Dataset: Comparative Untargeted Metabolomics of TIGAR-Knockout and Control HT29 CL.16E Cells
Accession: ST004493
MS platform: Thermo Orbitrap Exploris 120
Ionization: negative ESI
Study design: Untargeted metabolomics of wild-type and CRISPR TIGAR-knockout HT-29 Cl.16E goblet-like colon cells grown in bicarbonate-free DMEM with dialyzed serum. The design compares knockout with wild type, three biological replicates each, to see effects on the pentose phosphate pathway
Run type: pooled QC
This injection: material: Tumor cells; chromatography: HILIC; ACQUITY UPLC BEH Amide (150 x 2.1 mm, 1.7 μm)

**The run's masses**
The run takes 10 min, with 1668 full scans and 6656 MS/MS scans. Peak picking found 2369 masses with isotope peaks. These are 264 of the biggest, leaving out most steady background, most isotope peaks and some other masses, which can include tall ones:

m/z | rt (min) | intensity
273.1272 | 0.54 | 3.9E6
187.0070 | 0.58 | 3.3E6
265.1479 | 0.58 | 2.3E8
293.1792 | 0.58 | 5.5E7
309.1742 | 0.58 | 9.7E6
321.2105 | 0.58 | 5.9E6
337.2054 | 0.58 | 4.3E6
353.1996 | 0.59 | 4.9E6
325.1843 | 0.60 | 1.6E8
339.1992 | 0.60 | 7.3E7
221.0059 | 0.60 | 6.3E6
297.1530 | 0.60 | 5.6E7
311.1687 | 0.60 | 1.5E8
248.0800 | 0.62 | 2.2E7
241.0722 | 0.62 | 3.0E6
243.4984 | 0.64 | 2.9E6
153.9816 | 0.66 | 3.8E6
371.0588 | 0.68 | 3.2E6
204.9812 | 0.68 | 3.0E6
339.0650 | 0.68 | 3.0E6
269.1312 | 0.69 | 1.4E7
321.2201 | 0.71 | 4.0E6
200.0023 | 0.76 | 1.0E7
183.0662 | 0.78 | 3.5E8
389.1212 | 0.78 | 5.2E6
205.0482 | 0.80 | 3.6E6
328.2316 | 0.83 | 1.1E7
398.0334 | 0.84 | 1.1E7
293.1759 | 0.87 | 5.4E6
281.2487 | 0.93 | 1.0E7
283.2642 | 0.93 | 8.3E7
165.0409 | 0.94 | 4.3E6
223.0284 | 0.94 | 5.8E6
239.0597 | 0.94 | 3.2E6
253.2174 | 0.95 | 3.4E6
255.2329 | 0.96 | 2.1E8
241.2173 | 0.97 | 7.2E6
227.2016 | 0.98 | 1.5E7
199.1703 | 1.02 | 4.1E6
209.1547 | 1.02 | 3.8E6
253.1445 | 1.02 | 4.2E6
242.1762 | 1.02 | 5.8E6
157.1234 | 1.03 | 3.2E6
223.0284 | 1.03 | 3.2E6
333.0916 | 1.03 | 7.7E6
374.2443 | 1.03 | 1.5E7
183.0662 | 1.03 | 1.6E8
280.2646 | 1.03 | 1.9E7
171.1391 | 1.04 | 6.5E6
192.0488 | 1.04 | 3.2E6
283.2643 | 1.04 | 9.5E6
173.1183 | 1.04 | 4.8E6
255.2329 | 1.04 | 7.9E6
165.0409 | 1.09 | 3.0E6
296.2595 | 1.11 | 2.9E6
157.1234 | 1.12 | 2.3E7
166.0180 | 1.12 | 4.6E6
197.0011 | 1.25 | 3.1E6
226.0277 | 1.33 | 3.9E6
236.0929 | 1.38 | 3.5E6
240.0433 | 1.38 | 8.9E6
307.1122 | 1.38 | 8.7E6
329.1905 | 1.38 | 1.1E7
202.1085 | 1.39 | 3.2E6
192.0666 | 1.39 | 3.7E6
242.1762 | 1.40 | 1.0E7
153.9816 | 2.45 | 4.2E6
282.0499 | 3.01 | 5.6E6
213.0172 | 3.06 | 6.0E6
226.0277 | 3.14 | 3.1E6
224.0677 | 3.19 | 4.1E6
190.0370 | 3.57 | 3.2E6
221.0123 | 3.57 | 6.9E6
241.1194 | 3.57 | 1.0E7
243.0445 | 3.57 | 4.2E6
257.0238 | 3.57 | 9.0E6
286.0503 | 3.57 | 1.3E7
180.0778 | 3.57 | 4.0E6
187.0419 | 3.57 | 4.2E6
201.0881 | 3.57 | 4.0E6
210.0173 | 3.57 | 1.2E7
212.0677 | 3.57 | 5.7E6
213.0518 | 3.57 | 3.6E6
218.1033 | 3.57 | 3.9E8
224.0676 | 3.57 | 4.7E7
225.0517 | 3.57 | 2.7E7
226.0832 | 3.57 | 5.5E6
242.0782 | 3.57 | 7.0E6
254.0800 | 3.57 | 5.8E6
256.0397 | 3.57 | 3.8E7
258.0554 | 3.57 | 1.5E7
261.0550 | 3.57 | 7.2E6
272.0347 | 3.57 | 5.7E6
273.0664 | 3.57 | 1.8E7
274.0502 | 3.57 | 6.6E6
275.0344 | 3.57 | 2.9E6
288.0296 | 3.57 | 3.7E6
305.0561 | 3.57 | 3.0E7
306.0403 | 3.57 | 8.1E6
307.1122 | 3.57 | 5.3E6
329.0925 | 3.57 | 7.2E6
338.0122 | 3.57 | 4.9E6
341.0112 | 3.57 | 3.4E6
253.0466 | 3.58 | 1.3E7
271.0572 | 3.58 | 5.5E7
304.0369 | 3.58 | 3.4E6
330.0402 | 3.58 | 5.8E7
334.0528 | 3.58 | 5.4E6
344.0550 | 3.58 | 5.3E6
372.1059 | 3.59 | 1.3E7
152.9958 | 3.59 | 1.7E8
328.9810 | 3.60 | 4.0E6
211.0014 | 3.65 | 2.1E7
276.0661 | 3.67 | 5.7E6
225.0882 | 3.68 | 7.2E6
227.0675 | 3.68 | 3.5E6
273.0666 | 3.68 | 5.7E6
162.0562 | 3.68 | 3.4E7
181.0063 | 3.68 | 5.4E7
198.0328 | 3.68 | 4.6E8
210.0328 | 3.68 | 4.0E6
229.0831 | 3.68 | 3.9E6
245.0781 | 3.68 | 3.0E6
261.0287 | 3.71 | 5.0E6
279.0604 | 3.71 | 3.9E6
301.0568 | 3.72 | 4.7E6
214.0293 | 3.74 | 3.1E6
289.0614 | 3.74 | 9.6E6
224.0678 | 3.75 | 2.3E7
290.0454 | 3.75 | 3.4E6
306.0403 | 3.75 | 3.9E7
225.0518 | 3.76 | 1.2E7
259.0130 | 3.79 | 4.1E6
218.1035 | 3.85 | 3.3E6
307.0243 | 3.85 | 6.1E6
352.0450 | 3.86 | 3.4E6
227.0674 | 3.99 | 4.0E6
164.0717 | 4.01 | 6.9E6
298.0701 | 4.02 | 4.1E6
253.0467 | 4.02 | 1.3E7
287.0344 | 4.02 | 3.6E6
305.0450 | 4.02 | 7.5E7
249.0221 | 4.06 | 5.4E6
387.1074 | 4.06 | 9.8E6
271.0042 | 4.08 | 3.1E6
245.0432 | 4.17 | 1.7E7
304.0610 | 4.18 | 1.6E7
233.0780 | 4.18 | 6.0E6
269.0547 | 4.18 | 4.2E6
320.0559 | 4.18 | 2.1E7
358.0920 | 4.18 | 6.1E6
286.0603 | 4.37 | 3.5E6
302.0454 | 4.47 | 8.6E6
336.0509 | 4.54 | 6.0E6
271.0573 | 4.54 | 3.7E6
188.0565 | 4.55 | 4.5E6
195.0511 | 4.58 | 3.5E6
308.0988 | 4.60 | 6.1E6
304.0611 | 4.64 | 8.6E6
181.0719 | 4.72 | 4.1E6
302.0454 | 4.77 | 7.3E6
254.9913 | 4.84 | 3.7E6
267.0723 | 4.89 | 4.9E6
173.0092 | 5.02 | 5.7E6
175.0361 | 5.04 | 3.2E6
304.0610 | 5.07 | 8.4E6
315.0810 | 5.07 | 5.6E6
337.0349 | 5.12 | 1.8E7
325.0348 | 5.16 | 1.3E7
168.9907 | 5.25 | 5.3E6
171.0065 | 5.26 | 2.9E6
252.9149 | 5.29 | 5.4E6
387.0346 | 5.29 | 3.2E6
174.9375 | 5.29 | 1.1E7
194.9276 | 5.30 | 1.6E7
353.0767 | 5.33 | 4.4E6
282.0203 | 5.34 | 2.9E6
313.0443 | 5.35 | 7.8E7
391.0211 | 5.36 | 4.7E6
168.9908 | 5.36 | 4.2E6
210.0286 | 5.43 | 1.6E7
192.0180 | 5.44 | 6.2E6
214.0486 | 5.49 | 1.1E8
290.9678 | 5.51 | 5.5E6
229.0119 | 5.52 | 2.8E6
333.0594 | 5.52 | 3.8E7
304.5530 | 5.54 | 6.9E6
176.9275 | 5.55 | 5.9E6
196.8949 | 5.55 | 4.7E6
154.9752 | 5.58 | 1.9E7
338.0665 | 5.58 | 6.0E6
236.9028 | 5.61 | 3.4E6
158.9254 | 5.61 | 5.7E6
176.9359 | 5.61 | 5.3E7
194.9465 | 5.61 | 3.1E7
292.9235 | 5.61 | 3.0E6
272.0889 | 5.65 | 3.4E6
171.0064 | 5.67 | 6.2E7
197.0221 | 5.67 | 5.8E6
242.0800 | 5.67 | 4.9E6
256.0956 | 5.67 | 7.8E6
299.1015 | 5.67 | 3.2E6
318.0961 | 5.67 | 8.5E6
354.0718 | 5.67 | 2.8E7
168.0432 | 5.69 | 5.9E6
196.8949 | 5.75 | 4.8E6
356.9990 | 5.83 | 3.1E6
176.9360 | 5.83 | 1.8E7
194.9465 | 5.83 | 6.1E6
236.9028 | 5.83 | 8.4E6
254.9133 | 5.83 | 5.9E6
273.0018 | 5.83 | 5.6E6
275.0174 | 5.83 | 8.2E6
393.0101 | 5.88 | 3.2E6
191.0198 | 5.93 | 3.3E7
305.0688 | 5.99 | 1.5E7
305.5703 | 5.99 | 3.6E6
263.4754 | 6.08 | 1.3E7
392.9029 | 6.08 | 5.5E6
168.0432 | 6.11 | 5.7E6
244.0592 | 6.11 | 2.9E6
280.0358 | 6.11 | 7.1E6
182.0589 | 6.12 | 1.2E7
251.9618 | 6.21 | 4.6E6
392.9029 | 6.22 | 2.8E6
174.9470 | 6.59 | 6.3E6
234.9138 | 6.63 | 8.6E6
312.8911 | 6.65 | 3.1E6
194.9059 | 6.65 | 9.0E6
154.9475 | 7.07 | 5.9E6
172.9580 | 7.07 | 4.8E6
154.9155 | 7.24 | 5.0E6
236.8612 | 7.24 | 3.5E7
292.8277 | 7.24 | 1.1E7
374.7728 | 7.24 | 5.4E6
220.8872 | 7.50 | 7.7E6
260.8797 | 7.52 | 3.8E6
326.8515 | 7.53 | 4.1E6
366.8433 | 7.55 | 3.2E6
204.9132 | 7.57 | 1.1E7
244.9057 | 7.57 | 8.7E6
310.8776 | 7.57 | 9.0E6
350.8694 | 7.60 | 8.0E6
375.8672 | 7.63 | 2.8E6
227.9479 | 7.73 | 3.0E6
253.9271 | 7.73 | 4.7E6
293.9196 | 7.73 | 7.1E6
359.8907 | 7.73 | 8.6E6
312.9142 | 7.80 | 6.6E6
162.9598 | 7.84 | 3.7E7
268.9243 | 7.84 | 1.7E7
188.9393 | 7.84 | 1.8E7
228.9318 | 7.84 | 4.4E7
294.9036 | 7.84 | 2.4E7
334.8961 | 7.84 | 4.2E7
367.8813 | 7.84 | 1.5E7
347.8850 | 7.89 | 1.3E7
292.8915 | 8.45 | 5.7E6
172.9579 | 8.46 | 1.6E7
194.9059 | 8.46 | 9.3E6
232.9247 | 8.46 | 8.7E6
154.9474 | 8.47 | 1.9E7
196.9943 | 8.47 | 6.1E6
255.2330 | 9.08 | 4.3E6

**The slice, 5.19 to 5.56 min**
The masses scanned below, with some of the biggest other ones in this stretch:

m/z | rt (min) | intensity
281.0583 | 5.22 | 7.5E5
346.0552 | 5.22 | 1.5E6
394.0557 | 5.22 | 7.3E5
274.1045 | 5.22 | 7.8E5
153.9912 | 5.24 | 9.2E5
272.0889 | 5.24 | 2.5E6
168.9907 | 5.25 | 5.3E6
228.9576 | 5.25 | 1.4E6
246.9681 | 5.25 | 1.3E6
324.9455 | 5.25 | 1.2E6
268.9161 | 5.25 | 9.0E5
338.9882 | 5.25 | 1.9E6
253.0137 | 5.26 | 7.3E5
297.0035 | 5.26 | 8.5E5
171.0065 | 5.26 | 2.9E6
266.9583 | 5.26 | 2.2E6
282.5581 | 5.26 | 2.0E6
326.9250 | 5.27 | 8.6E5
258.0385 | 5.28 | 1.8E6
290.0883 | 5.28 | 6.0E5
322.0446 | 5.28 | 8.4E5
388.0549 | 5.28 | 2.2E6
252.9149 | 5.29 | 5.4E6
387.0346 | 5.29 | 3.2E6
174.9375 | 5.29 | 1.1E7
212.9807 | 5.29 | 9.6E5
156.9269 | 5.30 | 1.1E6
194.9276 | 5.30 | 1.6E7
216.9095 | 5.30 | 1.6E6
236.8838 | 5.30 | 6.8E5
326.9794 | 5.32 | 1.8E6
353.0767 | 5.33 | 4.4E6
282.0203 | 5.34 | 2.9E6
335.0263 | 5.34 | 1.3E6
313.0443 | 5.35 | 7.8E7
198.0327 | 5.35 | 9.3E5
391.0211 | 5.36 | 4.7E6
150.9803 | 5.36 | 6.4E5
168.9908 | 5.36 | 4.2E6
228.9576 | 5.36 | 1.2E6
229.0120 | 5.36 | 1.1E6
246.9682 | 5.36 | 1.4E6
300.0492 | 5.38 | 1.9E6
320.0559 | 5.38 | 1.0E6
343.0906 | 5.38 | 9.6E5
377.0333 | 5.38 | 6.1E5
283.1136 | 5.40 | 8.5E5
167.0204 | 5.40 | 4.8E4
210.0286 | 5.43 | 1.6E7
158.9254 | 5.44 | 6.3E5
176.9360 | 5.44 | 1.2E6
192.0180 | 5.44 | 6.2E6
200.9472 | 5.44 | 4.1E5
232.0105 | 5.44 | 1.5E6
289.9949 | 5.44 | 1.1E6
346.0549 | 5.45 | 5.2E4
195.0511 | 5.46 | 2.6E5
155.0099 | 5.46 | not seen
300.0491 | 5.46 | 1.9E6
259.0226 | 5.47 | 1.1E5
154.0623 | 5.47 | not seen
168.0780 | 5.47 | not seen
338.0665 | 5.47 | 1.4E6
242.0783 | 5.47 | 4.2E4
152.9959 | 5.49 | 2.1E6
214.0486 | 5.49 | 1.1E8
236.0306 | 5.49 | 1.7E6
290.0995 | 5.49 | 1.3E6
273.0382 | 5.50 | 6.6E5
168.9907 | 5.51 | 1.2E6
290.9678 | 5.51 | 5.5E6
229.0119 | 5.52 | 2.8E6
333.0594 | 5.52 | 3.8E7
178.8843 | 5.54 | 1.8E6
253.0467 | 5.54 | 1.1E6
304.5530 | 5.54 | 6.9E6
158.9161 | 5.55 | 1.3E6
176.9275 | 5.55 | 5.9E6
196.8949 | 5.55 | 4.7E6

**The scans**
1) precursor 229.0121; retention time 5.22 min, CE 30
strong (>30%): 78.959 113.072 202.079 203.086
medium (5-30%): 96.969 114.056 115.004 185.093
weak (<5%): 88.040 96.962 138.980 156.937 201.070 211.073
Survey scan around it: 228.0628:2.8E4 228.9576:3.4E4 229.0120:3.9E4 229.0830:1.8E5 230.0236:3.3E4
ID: By mass alone: 115.004 C4H3O4-. The spectrum may be mixed.

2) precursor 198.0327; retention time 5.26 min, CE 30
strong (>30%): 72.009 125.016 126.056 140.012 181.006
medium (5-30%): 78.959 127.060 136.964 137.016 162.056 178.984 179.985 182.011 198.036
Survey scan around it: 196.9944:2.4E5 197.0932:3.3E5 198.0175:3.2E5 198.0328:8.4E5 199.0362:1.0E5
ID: Ion C9H9ClNO2-, likely [M-H]- of C9H10ClNO2; structure open.
Candidates for C9H10ClNO2 [M-H]-, with the chance of each: 2-Chloro-phenylalanine, NC(Cc1ccccc1Cl)C(=O)O, p=0.57; 3-chloro-phenylalanine, NC(Cc1cccc(Cl)c1)C(=O)O, p=0.04; none of these, p=0.39
Peak assignments: 72.009 C2H2NO2-; 78.959 CClO2-; 125.016 C7H6Cl- (loss of C2H3NO2); 126.056 C6H8NO2- (loss of C3HCl); 137.016 C8H6Cl- (loss of CH3NO2); 162.056 C9H8NO2- (loss of HCl); 181.006 C9H6ClO2- (loss of NH3)

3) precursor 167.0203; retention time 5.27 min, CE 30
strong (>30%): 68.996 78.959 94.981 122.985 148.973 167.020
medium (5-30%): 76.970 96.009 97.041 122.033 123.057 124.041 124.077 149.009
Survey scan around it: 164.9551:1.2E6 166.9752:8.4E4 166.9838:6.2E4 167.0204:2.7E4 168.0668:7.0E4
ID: Reads as inorganic or metal-containing ion. The spectrum may be mixed.

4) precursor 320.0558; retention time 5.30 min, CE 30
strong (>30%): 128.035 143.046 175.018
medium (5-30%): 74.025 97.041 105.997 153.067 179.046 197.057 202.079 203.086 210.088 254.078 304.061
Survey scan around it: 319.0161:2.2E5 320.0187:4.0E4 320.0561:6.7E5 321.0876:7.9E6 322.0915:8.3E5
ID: Best ion formula, uncertain: C10H14N3O7S-. This spectrum alone may not be enough to confirm it.
Peak assignments: 74.025 C2H4NO2-; 97.041 C4H5N2O-; 105.997 C2H4NO2S-; 128.035 C5H6NO3-; 143.046 C5H7N2O3-; 153.067 C7H9N2O2-; 175.018 C5H7N2O3S-; 179.046 C8H7N2O3-; 197.057 C8H9N2O4-; 210.088 C9H12N3O3-; 254.078 C10H12N3O5- (loss of H2O2S)

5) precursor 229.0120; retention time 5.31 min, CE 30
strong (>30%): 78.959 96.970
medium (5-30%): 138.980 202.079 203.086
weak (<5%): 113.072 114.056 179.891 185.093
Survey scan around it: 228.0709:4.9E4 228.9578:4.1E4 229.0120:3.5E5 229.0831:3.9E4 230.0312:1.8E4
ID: The ion is C5H10O8P-.
Peak assignments: 78.959 O3P-; 96.970 H2O4P-; 138.980 C2H4O5P- (loss of C3H6O3)

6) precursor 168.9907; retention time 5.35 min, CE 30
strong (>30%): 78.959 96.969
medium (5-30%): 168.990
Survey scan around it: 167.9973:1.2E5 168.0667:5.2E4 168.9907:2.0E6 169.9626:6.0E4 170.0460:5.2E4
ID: Likely Glyceraldehyde 3-phosphate, O=CC(O)COP(=O)(O)O (C3H7O6P, [M-H]-).
Candidates for C3H7O6P [M-H]-, with the chance of each: Glyceraldehyde 3-phosphate, O=CC(O)COP(=O)(O)O, p=0.74; none of these, p=0.26
Peak assignments: 78.959 O3P- metaphosphate; 96.969 H2O4P- dihydrogen phosphate; 168.990 precursor

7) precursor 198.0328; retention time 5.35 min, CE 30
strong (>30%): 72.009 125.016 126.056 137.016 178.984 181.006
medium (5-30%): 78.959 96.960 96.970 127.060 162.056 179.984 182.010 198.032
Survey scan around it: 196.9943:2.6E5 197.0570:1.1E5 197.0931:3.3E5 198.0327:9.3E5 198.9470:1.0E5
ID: Ion C9H9ClNO2-, likely [M-H]- of C9H10ClNO2; structure open.
Candidates for C9H10ClNO2 [M-H]-, with the chance of each: 2-Chloro-phenylalanine, NC(Cc1ccccc1Cl)C(=O)O, p=0.59; 3-chloro-phenylalanine, NC(Cc1cccc(Cl)c1)C(=O)O, p=0.04; none of these, p=0.37
Peak assignments: 72.009 C2H2NO2-; 78.959 CClO2-; 125.016 C7H6Cl- (loss of C2H3NO2); 126.056 C6H8NO2- (loss of C3HCl); 137.016 C8H6Cl- (loss of CH3NO2); 162.056 C9H8NO2- (loss of HCl); 181.006 C9H6ClO2- (loss of NH3); 198.032 precursor

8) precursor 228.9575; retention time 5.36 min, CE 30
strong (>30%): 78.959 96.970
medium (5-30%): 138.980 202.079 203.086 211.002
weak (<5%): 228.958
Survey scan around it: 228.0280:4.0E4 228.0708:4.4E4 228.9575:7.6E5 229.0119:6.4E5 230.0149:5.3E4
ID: Ranked ion formulas (unconfirmed): C4H6O7PS-, score 0.37.

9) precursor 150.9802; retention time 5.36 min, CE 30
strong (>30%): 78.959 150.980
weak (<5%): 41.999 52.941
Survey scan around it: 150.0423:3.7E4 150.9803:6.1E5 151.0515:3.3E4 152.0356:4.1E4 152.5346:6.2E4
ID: Ion C3H4O5P-, likely [M-H]- of C3H5O5P; structure open.
Candidates for C3H5O5P [M-H]-, with the chance of each: 2-oxabicyclo[1.1.0]butan-4-yl dihydrogen phosphate, O=P(O)(O)OC1C2OC21, p=0.11; none of these, p=0.89
Peak assignments: 78.959 O3P- (loss of C3H4O2); 150.980 precursor

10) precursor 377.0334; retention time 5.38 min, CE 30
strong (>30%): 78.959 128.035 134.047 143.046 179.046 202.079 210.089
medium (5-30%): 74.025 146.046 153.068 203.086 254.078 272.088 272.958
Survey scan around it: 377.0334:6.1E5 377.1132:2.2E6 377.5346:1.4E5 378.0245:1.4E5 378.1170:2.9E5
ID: By mass alone: 146.046 C5H8NO4-, 143.046 C5H7N2O3-, 134.047 C5H4N5-, 128.035 C5H6NO3-, 74.025 C2H4NO2-. Possible markers: 134.047 (deprotonated adenine), 74.025 (glycinate). The spectrum may be mixed.

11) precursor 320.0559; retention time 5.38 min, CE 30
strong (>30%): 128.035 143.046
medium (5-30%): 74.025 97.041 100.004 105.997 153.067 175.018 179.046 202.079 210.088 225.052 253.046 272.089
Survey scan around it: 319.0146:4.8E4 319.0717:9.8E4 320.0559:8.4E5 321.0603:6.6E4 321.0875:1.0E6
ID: Best ion formula, uncertain: C10H14N3O7S-. This ion alone may not settle the call.
Peak assignments: 74.025 C2H4NO2-; 97.041 C4H5N2O-; 100.004 C3H2NO3-; 105.997 C2H4NO2S-; 128.035 C5H6NO3-; 143.046 C5H7N2O3-; 153.067 C7H9N2O2-; 175.018 C5H7N2O3S-; 179.046 C8H7N2O3-; 210.088 C9H12N3O3-; 225.052 C9H9N2O5- (loss of CH5NO2S); 253.046 C10H9N2O6-; 272.089 C10H14N3O6- (loss of OS)

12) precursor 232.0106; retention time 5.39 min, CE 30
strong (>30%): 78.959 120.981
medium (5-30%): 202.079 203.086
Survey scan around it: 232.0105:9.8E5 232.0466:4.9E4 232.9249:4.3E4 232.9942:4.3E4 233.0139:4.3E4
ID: Likely Phosphocreatine, CN(CC(=O)O)C(=N)NP(=O)(O)O (C4H10N3O5P, [M+Na-2H]-). This ion alone may not settle the call.
Peak assignments: 78.959 O3P- metaphosphate

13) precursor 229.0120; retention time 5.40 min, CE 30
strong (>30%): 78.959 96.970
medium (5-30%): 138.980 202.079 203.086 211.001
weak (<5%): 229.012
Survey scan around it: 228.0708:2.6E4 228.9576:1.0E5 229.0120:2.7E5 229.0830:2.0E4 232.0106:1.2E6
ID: Comes out with scan 6, and together they fit one molecule, C3H7O6P, as [M-H]- there and [M+CH3COO]- here. The ion is then C5H10O8P-.
Peak assignments: 78.959 O3P-; 96.970 H2O4P-; 138.980 C2H4O5P- (loss of C3H6O3); 211.001 C5H8O7P- (loss of H2O); 229.012 precursor

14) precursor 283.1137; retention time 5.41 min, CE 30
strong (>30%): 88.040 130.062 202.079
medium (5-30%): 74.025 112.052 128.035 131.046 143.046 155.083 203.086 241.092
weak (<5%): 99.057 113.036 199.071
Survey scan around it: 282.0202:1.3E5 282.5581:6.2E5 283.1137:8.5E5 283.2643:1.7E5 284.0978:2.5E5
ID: By mass alone: 155.083 C7H11N2O2-, 143.046 C5H7N2O3-, 128.035 C5H6NO3-, 112.052 C4H6N3O-, 88.040 C3H6NO2-, 74.025 C2H4NO2-. The spectrum may be mixed.

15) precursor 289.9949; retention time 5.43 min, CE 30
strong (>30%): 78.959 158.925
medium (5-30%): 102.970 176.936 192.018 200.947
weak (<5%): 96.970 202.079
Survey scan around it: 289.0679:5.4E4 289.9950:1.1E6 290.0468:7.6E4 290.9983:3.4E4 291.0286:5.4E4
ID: Ranked ion formulas (unconfirmed): C4H10N3O8P2-, score 0.26.

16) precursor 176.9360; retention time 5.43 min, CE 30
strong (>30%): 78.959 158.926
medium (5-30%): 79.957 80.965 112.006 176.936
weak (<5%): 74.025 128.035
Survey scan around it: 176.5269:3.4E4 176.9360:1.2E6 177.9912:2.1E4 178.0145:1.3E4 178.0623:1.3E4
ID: Reads as inorganic or metal-containing ion.

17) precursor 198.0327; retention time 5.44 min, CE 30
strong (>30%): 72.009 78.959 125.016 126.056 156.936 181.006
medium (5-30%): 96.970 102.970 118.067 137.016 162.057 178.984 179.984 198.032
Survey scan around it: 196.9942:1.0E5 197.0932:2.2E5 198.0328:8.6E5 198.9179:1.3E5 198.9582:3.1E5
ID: Tentatively 2-Chloro-phenylalanine, NC(Cc1ccccc1Cl)C(=O)O (C9H10ClNO2, [M-H]-).
Candidates for C9H10ClNO2 [M-H]-, with the chance of each: 2-Chloro-phenylalanine, NC(Cc1ccccc1Cl)C(=O)O, p=0.64; 3-chloro-phenylalanine, NC(Cc1cccc(Cl)c1)C(=O)O, p=0.04; Fenclonine, NC(Cc1ccc(Cl)cc1)C(=O)O, p=0.04; none of these, p=0.28
Peak assignments: 72.009 C2H2NO2-; 78.959 CClO2-; 118.067 C8H8N- (loss of CHClO2); 125.016 C7H6Cl- (loss of C2H3NO2); 126.056 C6H8NO2- (loss of C3HCl); 137.016 C8H6Cl- (loss of CH3NO2); 162.057 C9H8NO2- (loss of HCl); 181.006 C9H6ClO2- (loss of NH3); 198.032 precursor

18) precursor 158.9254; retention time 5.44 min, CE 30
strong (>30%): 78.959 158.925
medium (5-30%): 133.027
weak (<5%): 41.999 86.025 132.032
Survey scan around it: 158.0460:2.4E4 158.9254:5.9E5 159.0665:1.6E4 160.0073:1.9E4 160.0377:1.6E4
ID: Possibly a dimer of the ion at 78.959. Precursor loses HPO3 to 78.959.

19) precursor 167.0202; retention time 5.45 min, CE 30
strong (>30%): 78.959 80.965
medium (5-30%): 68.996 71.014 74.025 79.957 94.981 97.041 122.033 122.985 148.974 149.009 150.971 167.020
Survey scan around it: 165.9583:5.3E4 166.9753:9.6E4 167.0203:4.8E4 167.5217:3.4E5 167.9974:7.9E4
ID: Reads as inorganic or metal-containing ion. This scan alone may not settle the call. The spectrum may be mixed.

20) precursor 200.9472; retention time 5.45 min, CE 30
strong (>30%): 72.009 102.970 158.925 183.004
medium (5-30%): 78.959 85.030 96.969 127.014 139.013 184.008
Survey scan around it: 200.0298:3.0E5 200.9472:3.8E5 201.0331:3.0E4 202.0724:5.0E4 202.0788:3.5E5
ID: Precursor loses H3PO4 to 102.970.

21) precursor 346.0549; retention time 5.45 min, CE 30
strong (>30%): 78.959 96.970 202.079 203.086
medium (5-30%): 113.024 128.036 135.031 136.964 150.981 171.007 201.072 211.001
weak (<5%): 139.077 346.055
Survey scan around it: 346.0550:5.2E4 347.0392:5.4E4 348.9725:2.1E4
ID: Best ion formula, uncertain: C10H13N5O7P-.
Peak assignments: 78.959 O3P-; 96.970 H2O4P-; 113.024 C5H5O3-; 128.036 C5H6NO3-; 135.031 C5H3N4O-; 136.964 C2H2O5P-; 211.001 C5H8O7P-; 346.055 precursor

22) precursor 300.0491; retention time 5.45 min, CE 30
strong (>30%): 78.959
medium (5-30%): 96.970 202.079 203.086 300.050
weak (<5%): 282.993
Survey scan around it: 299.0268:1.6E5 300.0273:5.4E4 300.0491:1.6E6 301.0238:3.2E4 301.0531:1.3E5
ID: Tentatively N-Acetyl-glucosamine 1-phosphate, CC(=O)NC1C(OP(=O)(O)O)OC(CO)C(O)C1O or a related isomer (C8H16NO9P, [M-H]-).
Candidates for C8H16NO9P [M-H]-, with the chance of each: N-Acetyl-glucosamine 1-phosphate, CC(=O)NC1C(OP(=O)(O)O)OC(CO)C(O)C1O, p=0.46; CC(=O)NC1C(O)C(CO)OC(OP(=O)(O)O)C1O, p=0.09; CC(=O)NC1C(O)OC(CO)C(O)C1OP(=O)(O)O, p=0.05; C=C(O)NC1C(OP(=O)(O)O)OC(CO)C(O)C1O, p=0.04; COC1OC(OP(=O)(O)O)C(NC(C)=O)C(O)C1O, p=0.04; none of these, p=0.32
Peak assignments: 78.959 O3P-; 96.970 H2O4P-; 300.050 precursor

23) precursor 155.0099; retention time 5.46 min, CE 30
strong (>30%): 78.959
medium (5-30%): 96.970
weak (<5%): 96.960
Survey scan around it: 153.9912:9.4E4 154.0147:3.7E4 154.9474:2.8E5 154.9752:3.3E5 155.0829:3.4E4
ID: Best ion formula, uncertain: C5H3N2O4-. Some main peaks are unassigned, so the spectrum may be mixed.

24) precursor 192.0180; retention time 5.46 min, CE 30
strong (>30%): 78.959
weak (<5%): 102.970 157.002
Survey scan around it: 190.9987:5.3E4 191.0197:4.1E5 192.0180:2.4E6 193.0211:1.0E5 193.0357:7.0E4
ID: Ion C4H7N3O4P-, likely [M-H]- of C4H8N3O4P; structure open.
Candidates for C4H8N3O4P [M-H]-, with the chance of each: Phosphocreatinine, CN1CC(=O)NC1=NP(=O)(O)O, p=0.21; none of these, p=0.79
Peak assignments: 78.959 O3P-

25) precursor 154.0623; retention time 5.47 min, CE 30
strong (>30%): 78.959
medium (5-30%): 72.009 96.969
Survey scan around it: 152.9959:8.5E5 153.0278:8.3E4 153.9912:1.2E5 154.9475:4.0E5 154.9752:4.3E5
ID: The ion is C6H8N3O2-. This scan alone may not settle the call. Some main peaks are unassigned, so the spectrum may be mixed.

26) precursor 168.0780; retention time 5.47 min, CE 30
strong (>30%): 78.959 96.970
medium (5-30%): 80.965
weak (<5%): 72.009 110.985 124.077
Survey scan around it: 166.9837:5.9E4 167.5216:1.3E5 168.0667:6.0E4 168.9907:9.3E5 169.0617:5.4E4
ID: Best ion formula, uncertain: C7H10N3O2-. This spectrum alone may not be enough to confirm it. Some main peaks are unassigned, so the spectrum may be mixed.

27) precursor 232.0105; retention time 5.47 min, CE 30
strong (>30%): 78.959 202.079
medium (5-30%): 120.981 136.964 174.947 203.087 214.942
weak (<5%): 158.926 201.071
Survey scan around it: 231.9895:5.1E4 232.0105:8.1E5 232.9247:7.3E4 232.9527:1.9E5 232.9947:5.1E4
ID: Likely Phosphocreatine, CN(CC(=O)O)C(=N)NP(=O)(O)O (C4H10N3O5P, [M+Na-2H]-). Class: Carboxylic acids and derivatives. This ion alone may not settle the call.
Peak assignments: 78.959 O3P- metaphosphate; 136.964 C2H2O5P- (loss of C2H6N3Na)

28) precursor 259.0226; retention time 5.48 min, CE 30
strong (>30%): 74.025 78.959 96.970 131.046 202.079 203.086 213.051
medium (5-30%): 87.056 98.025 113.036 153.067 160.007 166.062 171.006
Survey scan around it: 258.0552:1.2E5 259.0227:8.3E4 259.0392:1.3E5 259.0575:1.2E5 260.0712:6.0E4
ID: Best ion formula, uncertain: C6H12O9P-. Some main peaks are unassigned, so the spectrum may be mixed. The spectrum may be mixed.

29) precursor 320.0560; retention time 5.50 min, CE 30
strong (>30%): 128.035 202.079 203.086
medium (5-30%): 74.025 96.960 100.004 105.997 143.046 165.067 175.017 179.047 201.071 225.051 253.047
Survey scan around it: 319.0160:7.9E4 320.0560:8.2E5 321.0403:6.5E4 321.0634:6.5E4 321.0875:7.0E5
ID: Best ion formula, uncertain: C10H14N3O7S-. This ion alone may not settle the call.
Peak assignments: 74.025 C2H4NO2-; 96.960 HO4S-; 100.004 C3H2NO3-; 105.997 C2H4NO2S-; 128.035 C5H6NO3-; 143.046 C5H7N2O3-; 165.067 C8H9N2O2-; 179.047 C8H7N2O3-; 201.071 C8H13N2O2S-; 225.051 C9H9N2O5- (loss of CH5NO2S); 253.047 C10H9N2O6-

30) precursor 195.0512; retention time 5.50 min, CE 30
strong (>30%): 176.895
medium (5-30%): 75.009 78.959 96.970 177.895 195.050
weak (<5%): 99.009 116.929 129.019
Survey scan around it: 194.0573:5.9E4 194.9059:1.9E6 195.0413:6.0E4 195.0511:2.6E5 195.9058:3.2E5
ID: Best ion formula, uncertain: C6H11O7-. This scan alone may not settle the call. The spectrum may be mixed.

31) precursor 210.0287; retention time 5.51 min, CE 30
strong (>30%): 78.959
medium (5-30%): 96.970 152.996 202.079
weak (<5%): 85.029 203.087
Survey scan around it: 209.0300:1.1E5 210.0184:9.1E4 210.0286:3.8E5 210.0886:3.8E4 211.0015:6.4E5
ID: Appears at about the same time as scan 12, and the two masses fit one molecule, C4H10N3O5P, as [M+Na-2H]- there and [M-H]- here. Likely Phosphocreatine, CN(CC(=O)O)C(=N)NP(=O)(O)O (C4H10N3O5P, [M-H]-).
Candidates for C4H10N3O5P [M-H]-, with the chance of each: Phosphocreatine, CN(CC(=O)O)C(=N)NP(=O)(O)O, p=0.84; none of these, p=0.16
Peak assignments: 78.959 O3P- metaphosphate; 96.970 H2O4P- dihydrogen phosphate; 152.996 C3H6O5P- (loss of CH3N3)

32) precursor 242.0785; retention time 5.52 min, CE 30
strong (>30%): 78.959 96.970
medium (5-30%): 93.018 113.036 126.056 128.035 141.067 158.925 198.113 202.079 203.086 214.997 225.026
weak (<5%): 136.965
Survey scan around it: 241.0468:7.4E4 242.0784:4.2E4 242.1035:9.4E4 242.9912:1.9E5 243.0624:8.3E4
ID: By mass alone: 141.067 C6H9N2O2-, 128.035 C5H6NO3-, 126.056 C6H8NO2-, 113.036 C4H5N2O2-. The spectrum may be mixed.

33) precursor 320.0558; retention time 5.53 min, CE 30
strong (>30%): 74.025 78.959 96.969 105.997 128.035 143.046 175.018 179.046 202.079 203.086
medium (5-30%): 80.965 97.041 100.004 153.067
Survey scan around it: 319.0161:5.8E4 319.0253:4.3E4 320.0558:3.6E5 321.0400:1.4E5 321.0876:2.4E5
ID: The ion is C10H14N3O7S-. This ion alone may not settle the call.
Peak assignments: 74.025 C2H4NO2-; 97.041 C4H5N2O-; 100.004 C3H2NO3-; 105.997 C2H4NO2S-; 128.035 C5H6NO3-; 143.046 C5H7N2O3-; 153.067 C7H9N2O2-; 175.018 C5H7N2O3S-; 179.046 C8H7N2O3-

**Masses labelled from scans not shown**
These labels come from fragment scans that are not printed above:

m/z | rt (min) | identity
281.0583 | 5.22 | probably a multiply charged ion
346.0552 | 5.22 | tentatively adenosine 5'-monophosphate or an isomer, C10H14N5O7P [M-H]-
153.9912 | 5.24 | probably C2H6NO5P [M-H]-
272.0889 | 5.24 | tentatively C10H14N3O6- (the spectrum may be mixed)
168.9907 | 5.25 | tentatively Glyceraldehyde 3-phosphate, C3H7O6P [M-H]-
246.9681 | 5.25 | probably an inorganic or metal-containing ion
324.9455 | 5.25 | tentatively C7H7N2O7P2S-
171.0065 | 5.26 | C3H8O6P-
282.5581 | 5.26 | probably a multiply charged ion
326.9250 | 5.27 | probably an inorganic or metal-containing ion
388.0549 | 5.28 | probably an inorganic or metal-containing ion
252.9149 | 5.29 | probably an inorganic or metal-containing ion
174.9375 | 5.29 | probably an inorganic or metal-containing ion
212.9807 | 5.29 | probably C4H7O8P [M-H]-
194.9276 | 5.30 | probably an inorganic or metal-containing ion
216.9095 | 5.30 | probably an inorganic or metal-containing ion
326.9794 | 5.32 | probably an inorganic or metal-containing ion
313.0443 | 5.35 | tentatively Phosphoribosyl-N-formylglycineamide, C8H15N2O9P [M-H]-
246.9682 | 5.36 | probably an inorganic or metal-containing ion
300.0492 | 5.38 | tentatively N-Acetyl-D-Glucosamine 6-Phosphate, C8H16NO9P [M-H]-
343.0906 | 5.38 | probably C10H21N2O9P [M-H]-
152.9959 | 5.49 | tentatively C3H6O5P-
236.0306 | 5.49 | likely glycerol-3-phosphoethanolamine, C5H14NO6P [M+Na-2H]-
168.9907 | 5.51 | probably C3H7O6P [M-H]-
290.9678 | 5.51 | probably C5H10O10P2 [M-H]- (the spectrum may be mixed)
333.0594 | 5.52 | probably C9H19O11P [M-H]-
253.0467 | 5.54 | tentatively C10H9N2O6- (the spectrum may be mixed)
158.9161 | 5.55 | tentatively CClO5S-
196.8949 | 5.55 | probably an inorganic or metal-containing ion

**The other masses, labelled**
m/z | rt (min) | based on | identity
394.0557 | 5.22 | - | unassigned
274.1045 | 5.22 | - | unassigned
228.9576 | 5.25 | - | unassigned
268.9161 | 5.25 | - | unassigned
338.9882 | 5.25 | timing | probably [2M-H]- of the molecule that gives 168.9907 (tentatively Glyceraldehyde 3-phosphate)
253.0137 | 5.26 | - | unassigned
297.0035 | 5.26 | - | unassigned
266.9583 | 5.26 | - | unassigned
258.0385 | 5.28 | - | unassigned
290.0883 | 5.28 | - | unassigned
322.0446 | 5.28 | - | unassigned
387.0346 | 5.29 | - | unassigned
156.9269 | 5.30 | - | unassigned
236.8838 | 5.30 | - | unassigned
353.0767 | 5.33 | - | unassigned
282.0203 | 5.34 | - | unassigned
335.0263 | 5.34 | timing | probably [M+Na-2H]- of the molecule that gives 313.0443 (tentatively Phosphoribosyl-N-formylglycineamide)
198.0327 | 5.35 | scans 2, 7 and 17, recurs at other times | tentatively 2-Chloro-phenylalanine, C9H10ClNO2 [M-H]-, often an added standard (perhaps background, or a peak's tail)
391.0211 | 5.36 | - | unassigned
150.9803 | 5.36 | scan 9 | probably C3H5O5P [M-H]-
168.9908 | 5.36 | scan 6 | likely Glyceraldehyde 3-phosphate, C3H7O6P [M-H]-
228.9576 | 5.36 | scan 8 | unassigned
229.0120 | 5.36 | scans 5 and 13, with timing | probably [M+CH3COO]- of the molecule that gives 168.9908 (likely Glyceraldehyde 3-phosphate)
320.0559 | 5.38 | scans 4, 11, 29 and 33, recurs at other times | tentatively C10H14N3O7S- (perhaps background, or a peak's tail)
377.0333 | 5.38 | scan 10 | unassigned
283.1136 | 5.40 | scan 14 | unassigned
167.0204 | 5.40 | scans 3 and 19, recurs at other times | probably an inorganic or metal-containing ion (perhaps background, or a peak's tail)
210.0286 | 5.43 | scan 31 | likely Phosphocreatine, C4H10N3O5P [M-H]-
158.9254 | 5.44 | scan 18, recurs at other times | unassigned (perhaps background, or a peak's tail)
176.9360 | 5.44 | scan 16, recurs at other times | probably an inorganic or metal-containing ion (perhaps background, or a peak's tail)
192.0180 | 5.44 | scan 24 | probably C4H8N3O4P [M-H]-
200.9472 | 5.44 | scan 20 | unassigned
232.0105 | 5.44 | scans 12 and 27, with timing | probably [M+Na-2H]- of the molecule that gives 210.0286 (likely Phosphocreatine)
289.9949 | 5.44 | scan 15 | unassigned
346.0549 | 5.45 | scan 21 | tentatively C10H13N5O7P-
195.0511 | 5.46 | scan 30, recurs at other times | tentatively C6H11O7- (the spectrum may be mixed) (perhaps background, or a peak's tail)
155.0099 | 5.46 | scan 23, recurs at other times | tentatively C5H3N2O4- (the spectrum may be mixed) (not in the survey scan, so doubtful) (perhaps background, or a peak's tail)
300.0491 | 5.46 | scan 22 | tentatively N-Acetyl-glucosamine 1-phosphate or an isomer, C8H16NO9P [M-H]-
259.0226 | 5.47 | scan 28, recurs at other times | tentatively C6H12O9P- (the spectrum may be mixed) (perhaps background, or a peak's tail)
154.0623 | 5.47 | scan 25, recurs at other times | probably C6H8N3O2- (the spectrum may be mixed) (not in the survey scan, so doubtful) (perhaps background, or a peak's tail)
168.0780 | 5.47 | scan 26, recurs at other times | tentatively C7H10N3O2- (the spectrum may be mixed) (not in the survey scan, so doubtful) (perhaps background, or a peak's tail)
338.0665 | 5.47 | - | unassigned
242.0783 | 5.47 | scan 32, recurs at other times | unassigned (perhaps background, or a peak's tail)
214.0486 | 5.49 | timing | probably [M-H]- of the molecule that gives 236.0306 (likely glycerol-3-phosphoethanolamine)
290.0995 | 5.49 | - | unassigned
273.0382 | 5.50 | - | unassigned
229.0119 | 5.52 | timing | probably [M+CH3COO]- of the molecule that gives 168.9907 (C3H7O6P)
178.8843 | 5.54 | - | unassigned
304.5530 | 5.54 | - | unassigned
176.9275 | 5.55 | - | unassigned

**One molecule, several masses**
- At 5.25 min, 2 masses probably come from one molecule, tentatively Glyceraldehyde 3-phosphate (C3H7O6P): 168.9907 [M-H]- and 338.9882 [2M-H]-.
- At 5.35 min, 2 masses probably come from one molecule, tentatively Phosphoribosyl-N-formylglycineamide (C8H15N2O9P): 313.0443 [M-H]- and 335.0263 [M+Na-2H]-.
- At 5.36 min, 2 masses probably come from one molecule, likely Glyceraldehyde 3-phosphate (C3H7O6P): 168.9908 [M-H]- and 229.0120 [M+CH3COO]-.
- At 5.43 min, 2 masses probably come from one molecule, likely Phosphocreatine (C4H10N3O5P): 210.0286 [M-H]- and 232.0105 [M+Na-2H]-.
- At 5.49 min, 2 masses probably come from one molecule, likely glycerol-3-phosphoethanolamine (C5H14NO6P): 236.0306 [M+Na-2H]- and 214.0486 [M-H]-.
- At 5.51 min, 2 masses probably come from one molecule, C3H7O6P: 168.9907 [M-H]- and 229.0119 [M+CH3COO]-.